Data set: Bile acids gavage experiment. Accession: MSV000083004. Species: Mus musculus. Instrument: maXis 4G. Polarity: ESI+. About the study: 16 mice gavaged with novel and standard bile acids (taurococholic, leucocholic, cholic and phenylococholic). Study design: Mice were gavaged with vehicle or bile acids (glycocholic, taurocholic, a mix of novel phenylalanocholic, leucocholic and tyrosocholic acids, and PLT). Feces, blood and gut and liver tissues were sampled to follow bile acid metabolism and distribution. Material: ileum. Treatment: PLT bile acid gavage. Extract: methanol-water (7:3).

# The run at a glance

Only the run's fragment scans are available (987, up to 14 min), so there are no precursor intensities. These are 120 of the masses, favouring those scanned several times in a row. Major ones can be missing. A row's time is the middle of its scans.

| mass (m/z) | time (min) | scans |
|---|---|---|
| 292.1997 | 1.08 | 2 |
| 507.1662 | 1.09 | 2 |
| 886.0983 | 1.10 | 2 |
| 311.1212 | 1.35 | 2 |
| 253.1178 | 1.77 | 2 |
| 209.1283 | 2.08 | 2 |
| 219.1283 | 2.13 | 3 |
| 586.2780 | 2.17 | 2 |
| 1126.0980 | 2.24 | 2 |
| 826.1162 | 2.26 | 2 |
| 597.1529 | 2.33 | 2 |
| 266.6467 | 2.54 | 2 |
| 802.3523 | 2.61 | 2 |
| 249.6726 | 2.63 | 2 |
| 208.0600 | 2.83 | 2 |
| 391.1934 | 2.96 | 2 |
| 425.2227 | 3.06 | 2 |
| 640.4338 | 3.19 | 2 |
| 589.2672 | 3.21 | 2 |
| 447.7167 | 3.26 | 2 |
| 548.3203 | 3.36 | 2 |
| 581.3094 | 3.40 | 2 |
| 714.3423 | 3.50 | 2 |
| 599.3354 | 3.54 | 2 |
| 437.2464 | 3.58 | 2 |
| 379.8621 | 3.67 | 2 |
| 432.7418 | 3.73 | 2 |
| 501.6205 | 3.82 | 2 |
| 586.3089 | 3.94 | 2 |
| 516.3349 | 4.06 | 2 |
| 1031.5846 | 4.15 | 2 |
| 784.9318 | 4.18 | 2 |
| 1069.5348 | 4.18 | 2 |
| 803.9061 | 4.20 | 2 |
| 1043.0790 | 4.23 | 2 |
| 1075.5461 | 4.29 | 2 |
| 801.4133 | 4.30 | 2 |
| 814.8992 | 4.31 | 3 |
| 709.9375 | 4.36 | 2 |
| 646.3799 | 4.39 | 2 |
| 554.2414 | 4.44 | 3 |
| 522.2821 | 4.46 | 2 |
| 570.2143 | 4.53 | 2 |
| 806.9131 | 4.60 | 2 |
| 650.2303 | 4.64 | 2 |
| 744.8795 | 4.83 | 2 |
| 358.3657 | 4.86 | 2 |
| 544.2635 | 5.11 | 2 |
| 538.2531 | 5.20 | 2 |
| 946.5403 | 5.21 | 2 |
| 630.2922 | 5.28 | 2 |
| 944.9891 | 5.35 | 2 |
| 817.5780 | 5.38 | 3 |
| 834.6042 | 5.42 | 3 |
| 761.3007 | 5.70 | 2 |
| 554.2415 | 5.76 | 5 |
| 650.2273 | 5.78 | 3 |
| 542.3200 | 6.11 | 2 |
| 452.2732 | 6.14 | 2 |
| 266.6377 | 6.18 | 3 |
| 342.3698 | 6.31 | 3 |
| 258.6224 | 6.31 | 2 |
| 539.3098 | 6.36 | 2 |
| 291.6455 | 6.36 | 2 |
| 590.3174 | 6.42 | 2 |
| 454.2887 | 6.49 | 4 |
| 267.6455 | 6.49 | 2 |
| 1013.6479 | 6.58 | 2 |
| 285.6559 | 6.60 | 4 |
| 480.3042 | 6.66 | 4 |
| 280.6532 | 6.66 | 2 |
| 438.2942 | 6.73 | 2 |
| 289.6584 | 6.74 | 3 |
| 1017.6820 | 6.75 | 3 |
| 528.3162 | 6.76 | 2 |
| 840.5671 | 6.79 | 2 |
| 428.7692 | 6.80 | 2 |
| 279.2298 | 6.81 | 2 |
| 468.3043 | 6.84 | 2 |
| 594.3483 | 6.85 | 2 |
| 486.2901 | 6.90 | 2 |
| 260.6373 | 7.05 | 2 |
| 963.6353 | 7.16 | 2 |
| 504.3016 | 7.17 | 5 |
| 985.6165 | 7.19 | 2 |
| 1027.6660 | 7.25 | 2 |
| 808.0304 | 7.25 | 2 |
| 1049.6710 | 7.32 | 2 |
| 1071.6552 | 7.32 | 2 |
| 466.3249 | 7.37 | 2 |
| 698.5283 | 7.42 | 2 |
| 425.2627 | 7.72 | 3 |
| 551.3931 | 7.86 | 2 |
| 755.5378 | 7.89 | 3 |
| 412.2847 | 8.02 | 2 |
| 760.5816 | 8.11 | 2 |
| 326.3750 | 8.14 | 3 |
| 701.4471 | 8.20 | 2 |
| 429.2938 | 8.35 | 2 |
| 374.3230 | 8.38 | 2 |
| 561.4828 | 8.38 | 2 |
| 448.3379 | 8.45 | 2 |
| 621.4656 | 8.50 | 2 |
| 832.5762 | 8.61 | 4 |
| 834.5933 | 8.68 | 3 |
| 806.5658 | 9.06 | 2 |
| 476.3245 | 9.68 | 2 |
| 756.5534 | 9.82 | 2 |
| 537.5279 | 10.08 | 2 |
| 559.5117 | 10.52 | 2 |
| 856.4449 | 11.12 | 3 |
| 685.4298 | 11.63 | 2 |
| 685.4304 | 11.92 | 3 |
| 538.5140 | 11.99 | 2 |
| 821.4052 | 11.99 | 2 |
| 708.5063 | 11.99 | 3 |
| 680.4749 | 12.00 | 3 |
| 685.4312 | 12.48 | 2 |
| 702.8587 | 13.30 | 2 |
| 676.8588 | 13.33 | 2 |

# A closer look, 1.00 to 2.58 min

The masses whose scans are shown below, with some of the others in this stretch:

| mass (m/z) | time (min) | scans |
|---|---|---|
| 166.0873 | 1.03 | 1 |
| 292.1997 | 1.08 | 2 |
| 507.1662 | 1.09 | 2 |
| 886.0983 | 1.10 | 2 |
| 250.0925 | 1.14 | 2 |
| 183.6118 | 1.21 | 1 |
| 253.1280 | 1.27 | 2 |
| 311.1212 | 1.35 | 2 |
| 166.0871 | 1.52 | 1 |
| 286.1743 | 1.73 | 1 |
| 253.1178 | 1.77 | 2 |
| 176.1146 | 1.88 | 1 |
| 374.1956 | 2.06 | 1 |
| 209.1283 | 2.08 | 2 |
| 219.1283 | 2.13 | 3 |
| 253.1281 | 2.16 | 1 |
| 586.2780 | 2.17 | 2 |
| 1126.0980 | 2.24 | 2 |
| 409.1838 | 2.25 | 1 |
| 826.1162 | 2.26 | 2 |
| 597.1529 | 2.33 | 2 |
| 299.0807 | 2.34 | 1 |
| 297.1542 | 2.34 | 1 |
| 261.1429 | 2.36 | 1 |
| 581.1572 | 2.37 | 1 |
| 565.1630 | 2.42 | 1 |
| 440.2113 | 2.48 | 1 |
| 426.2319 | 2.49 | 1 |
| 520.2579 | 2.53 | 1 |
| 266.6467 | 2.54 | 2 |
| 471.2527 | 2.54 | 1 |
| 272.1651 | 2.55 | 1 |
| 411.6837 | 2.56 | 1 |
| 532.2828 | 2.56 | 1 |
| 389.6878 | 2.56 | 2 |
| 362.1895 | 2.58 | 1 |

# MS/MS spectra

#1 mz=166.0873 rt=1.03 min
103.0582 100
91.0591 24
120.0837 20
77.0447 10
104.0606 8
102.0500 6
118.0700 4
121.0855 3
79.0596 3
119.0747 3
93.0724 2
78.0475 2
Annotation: Best ion formula, uncertain: C9H12NO2+. Some main peaks are unassigned, so the spectrum may be mixed.

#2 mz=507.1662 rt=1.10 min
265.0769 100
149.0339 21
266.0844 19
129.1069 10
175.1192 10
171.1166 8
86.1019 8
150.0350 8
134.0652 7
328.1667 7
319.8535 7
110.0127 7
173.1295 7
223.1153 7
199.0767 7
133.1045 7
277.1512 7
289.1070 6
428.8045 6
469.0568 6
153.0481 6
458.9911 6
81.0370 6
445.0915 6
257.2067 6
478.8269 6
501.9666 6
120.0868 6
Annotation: Composition C20H28N4NaO10+; not identified further. A better scan would help confirm this. (p = 0.96).
Annotated peaks:
173.1295 = C8H17N2O2+
175.1192 = C6H15N4O2+
199.0767 = C13H11O2+
277.1512 = C10H21N4O5+
328.1667 = C18H22N3O3+

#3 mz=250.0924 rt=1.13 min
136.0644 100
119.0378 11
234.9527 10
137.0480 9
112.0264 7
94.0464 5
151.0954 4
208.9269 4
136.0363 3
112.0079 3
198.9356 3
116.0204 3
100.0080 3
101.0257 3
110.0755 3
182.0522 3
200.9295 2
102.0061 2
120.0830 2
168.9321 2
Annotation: Best ion formula, uncertain: C10H12N5O3+. A better scan would help confirm this. (p = 0.64).
Annotated peaks:
119.0378 = C7H5NO+•
136.0644 = C7H8N2O+•

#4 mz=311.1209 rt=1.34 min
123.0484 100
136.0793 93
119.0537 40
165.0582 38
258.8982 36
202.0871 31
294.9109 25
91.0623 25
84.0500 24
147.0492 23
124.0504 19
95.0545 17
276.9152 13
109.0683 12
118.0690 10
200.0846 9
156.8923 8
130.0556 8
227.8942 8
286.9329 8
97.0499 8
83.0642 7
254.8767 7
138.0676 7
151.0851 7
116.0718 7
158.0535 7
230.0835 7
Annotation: Composition C14H19N2O6+; not identified further. Some main peaks are unassigned, so the spectrum may be mixed.

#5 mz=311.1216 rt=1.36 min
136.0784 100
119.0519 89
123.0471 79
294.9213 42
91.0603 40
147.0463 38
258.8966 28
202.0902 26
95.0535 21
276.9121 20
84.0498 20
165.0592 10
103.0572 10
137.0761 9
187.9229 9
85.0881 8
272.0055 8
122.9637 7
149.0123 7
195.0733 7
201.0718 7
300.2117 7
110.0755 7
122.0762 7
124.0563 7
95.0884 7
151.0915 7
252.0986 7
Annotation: Best ion formula, uncertain: C14H19N2O6+. Some main peaks are unassigned, so the spectrum may be mixed.

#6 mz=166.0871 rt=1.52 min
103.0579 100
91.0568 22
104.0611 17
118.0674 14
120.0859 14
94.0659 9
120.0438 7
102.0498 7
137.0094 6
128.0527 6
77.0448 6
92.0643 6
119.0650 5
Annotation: Best ion formula, uncertain: C9H12NO2+. Some main peaks are unassigned, so the spectrum may be mixed.

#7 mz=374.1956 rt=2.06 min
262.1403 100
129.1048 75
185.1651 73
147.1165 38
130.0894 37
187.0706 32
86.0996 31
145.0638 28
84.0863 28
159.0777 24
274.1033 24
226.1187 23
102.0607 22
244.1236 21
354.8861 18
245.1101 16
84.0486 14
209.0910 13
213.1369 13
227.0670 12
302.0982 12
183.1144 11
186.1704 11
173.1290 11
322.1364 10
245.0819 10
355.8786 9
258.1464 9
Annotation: By mass alone: 173.1290 C8H17N2O2+, 159.0777 C6H11N2O3+.

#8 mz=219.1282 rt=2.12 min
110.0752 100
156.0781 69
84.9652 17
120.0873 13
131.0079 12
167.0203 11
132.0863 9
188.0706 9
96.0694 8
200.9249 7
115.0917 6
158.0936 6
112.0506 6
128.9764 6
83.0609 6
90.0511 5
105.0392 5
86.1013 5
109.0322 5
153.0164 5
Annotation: By mass alone: 83.0609 C4H7N2+.

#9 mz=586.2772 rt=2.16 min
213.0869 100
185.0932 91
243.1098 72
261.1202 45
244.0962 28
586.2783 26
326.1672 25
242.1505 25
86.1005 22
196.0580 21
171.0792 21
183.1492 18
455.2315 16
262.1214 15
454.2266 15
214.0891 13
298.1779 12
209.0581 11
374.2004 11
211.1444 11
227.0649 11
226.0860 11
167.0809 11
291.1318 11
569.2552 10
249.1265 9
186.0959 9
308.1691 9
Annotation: Likely formula C24H39N7O10 ([M+H]+, ion C24H40N7O10+). (p = 0.97). Class: Polypeptides.
Annotated peaks:
167.0809 = C6H9N5O+•
171.0792 = C10H9N3+•
183.1492 = C10H19N2O+
185.0932 = C8H13N2O3+
211.1444 = C11H19N2O2+
213.0869 = C7H11N5O3+•
226.0860 = C12H10N4O+•
242.1505 = C11H20N3O3+
243.1098 = C9H15N4O4+
244.0962 = C10H10N7O+
261.1202 = C9H17N4O5+
291.1318 = C10H19N4O6+
308.1691 = C9H22N7O5+
454.2266 = C15H32N7O9+
Ranked candidates for C24H39N7O10 [M+H]+:
CC(C)CC(NC(=O)C1CCCN1C(=O)C(N)CC(=O)O)C(=O)NC(CCC(N)=O)C(=O)NC(CC(N)=O)C(=O)O (in silico) (0.12)
none of these (0.88)

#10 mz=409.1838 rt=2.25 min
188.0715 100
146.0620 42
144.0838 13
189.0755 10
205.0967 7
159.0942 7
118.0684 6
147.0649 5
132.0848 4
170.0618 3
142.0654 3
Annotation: Likely formula C22H24N4O4 ([M+H]+, ion C22H25N4O4+). A better scan would help confirm this. (p = 0.88).
Annotated peaks:
188.0715 = C11H10NO2+

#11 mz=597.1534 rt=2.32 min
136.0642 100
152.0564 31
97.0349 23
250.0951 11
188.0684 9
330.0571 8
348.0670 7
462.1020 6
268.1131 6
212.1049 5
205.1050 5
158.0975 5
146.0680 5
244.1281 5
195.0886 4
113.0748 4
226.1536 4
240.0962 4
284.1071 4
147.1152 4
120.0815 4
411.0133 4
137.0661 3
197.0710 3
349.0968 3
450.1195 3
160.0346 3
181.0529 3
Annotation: Best ion formula, uncertain: C20H26N10O10P+. A better scan would help confirm this. (p = 0.80).
Annotated peaks:
158.0975 = C11H12N+
195.0886 = C8H11N4O2+
250.0951 = C10H12N5O3+
Ranked candidates for C20H25N10O10P [M+H]+:
Nc1ncc2ncn(C3OC(COP(=O)(O)C4C(O)C(CO)OC4n4cnc5c(=O)[nH]c(N)nc54)C(O)C3O)c2n1 (0.07)
Nc1nc2c(ncn2C2OC(CO)C(O)C2P(=O)(O)OCC2OC(n3cnc4c(N)ncnc43)C(O)C2O)c(=O)[nH]1 (0.05)
Nc1nc2c(ncn2C2CC(O)C(COP(=O)(O)OC3CC(n4cnc5c(=O)[nH]c(N)nc54)OC3CO)O2)c(=O)[nH]1 (0.04)
CC1OC(n2cnc3c(N)ncnc32)C(O)C1OP(=O)(O)OCC1OC(n2cnc3c(=O)[nH]c(N)nc32)C(O)C1O (0.03)
none of these (0.81)

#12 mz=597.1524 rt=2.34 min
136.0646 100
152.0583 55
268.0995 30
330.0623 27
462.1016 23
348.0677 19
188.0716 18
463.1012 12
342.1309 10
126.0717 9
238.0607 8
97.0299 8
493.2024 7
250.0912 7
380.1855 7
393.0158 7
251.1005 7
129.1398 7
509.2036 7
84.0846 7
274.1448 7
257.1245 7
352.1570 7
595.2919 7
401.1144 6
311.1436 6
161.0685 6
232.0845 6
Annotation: Tentatively Nc1ncnc2c1ncn2C1OC(COP(=O)(O)OC2C(CO)OC(n3cnc4c(N)ncnc43)C2O)C(O)C1O or a related isomer (C20H25N10O10P, [M+H]+). (p = 0.50). Class: Purine nucleotides.
Annotated peaks:
129.1398 = C7H17N2+
161.0685 = C4H9N4O3+
188.0716 = C11H10NO2+
232.0845 = C10H10N5O2+
380.1855 = C19H22N7O2+
463.1012 = C15H16N10O6P+
Ranked candidates for C20H25N10O10P [M+H]+:
Nc1ncnc2c1ncn2C1OC(COP(=O)(O)OC2C(CO)OC(n3cnc4c(N)ncnc43)C2O)C(O)C1O (0.11)
Nc1ncnc2c1ncn2C1OC(COP(=O)(O)OC2C(O)C(CO)OC2n2cnc3c(N)ncnc32)C(O)C1O (0.08)
none of these (0.81)

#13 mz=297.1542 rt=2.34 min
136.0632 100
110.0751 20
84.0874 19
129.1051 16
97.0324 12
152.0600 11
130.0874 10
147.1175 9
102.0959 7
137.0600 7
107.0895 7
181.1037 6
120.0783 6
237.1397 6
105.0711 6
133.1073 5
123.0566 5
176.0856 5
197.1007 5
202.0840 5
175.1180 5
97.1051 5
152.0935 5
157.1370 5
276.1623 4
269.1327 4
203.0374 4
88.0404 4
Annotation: By mass alone: 147.1175 C11H15+, 130.0874 C6H12NO2+.

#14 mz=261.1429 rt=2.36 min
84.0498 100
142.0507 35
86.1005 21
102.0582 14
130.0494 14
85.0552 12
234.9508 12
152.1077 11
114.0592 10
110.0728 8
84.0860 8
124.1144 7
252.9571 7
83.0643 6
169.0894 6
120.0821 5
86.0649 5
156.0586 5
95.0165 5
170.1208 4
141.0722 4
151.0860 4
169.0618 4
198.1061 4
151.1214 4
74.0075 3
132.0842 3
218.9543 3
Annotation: Best ion formula, uncertain: C11H21N2O5+. Some main peaks are unassigned, so the spectrum may be mixed.

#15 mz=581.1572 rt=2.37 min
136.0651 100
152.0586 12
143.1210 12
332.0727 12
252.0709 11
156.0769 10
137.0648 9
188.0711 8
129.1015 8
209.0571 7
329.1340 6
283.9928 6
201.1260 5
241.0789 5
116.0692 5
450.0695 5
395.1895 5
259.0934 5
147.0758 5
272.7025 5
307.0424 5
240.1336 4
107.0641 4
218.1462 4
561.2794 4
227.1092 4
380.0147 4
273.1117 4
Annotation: Best ion formula, uncertain: C20H26N10O9P+. (p = 0.59). Class: Purine nucleotides.
Annotated peaks:
156.0769 = C6H10N3O2+
283.9928 = C5H7N3O9P+
450.0695 = C14H13N9O7P+
Ranked candidates for C20H25N10O9P [M+H]+:
Nc1nc2c(ncn2C2CC(O)C(COP(=O)(O)OC3CC(n4cnc5c(N)ncnc54)OC3CO)O2)c(=O)[nH]1 (0.34)
Nc1nc2c(ncn2C2CC(OP(=O)(O)OCC3OC(n4cnc5c(N)ncnc54)CC3O)C(CO)O2)c(=O)[nH]1 (0.08)
none of these (0.58)

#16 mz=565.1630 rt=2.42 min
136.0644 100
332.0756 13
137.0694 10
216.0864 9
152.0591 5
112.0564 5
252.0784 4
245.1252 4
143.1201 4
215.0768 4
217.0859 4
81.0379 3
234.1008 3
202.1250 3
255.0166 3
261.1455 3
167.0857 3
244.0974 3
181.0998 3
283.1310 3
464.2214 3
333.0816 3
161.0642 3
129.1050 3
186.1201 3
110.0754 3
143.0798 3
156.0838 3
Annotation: Best ion formula, uncertain: C20H26N10O8P+. A better scan would help confirm this. (p = 0.72).
Annotated peaks:
252.0784 = C14H10N3O2+
332.0756 = C12H10N7O5+
Ranked candidates for C20H25N10O8P [M+H]+:
dApdA, Nc1ncnc2c1ncn2C1CC(O)C(COP(=O)(O)OC2CC(n3cnc4c(N)ncnc43)OC2CO)O1 (0.15)
Nc1ncnc2c1ncn2C1CC(O)C(COP(=O)(O)OCC2OC(n3cnc4c(N)ncnc43)CC2O)O1 (0.06)
Nc1ncnc2c1ncn2C1CC(O)C(COP(=O)(O)OC2CC(CO)OC2n2cnc3c(N)ncnc32)O1 (0.03)
none of these (0.76)

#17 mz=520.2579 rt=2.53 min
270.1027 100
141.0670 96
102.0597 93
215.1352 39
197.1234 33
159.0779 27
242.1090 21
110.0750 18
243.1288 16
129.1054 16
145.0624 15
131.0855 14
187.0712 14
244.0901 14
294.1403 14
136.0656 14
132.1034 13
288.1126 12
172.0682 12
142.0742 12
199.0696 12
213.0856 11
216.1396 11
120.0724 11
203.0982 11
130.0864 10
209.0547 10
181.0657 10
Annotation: By mass alone: 141.0670 C6H9N2O2+, 130.0864 C6H12NO2+.

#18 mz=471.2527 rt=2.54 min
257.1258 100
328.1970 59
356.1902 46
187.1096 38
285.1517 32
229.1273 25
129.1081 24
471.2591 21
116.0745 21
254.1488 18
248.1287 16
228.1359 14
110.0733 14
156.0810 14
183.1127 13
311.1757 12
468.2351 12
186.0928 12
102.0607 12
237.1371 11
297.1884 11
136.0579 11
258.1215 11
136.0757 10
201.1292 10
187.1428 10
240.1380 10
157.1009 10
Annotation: Best ion formula, uncertain: C20H35N6O7+. The call may need more than this one scan. (p = 0.58).
Annotated peaks:
136.0757 = C8H10NO+
156.0810 = C11H10N+
183.1127 = C7H13N5O+•
186.0928 = C12H12NO+
187.1096 = C8H15N2O3+
201.1292 = C14H17O+
228.1359 = C10H18N3O3+
237.1371 = C13H19NO3+•
248.1287 = C14H18NO3+
257.1258 = C10H17N4O4+
258.1215 = C9H16N5O4+
311.1757 = C17H21N5O+•
471.2591 = C20H35N6O7+ (precursor)

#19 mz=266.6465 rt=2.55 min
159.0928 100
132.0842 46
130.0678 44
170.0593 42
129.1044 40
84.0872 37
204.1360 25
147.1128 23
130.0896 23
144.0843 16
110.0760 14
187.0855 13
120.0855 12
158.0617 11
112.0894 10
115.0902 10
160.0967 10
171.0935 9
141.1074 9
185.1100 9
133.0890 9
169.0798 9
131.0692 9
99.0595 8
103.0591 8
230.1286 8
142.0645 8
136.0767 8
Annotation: No annotation.

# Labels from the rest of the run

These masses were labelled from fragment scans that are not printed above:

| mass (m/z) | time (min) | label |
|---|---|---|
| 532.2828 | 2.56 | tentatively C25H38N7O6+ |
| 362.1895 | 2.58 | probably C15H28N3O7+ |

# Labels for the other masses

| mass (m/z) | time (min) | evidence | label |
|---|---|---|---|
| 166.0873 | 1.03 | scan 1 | tentatively C9H12NO2+ (the spectrum may be mixed) |
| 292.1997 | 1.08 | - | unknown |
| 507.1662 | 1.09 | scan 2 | probably C20H28N4NaO10+ |
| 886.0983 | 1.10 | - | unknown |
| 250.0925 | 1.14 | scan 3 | tentatively C10H12N5O3+ |
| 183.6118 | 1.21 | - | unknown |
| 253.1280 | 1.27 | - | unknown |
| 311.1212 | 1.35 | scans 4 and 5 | probably C14H19N2O6+ (the spectrum may be mixed) |
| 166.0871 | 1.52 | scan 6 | tentatively C9H12NO2+ (the spectrum may be mixed) |
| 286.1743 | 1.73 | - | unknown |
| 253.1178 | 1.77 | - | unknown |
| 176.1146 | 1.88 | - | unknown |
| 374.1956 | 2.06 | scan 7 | unknown |
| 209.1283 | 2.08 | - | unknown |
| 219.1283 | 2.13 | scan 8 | unknown |
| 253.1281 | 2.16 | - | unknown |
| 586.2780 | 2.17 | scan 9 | probably C24H39N7O10 [M+H]+ |
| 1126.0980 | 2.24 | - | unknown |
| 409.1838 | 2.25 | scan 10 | probably C22H24N4O4 [M+H]+ |
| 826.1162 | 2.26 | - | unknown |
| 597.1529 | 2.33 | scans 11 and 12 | tentatively Nc1ncnc2c1ncn2C1OC(COP(=O)(O)OC2C(CO)OC(n3cnc4c(N)ncnc43)C2O)C(O)C1O or an isomer, C20H25N10O10P [M+H]+ |
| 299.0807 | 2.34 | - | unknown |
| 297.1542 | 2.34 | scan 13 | unknown |
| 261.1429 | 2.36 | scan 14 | tentatively C11H21N2O5+ (the spectrum may be mixed) |
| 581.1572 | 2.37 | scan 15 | tentatively C20H26N10O9P+ |
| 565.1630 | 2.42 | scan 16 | tentatively C20H26N10O8P+ |
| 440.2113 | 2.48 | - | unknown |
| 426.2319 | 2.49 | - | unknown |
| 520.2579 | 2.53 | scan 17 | unknown |
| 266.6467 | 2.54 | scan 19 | unknown |
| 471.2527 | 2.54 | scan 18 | tentatively C20H35N6O7+ |
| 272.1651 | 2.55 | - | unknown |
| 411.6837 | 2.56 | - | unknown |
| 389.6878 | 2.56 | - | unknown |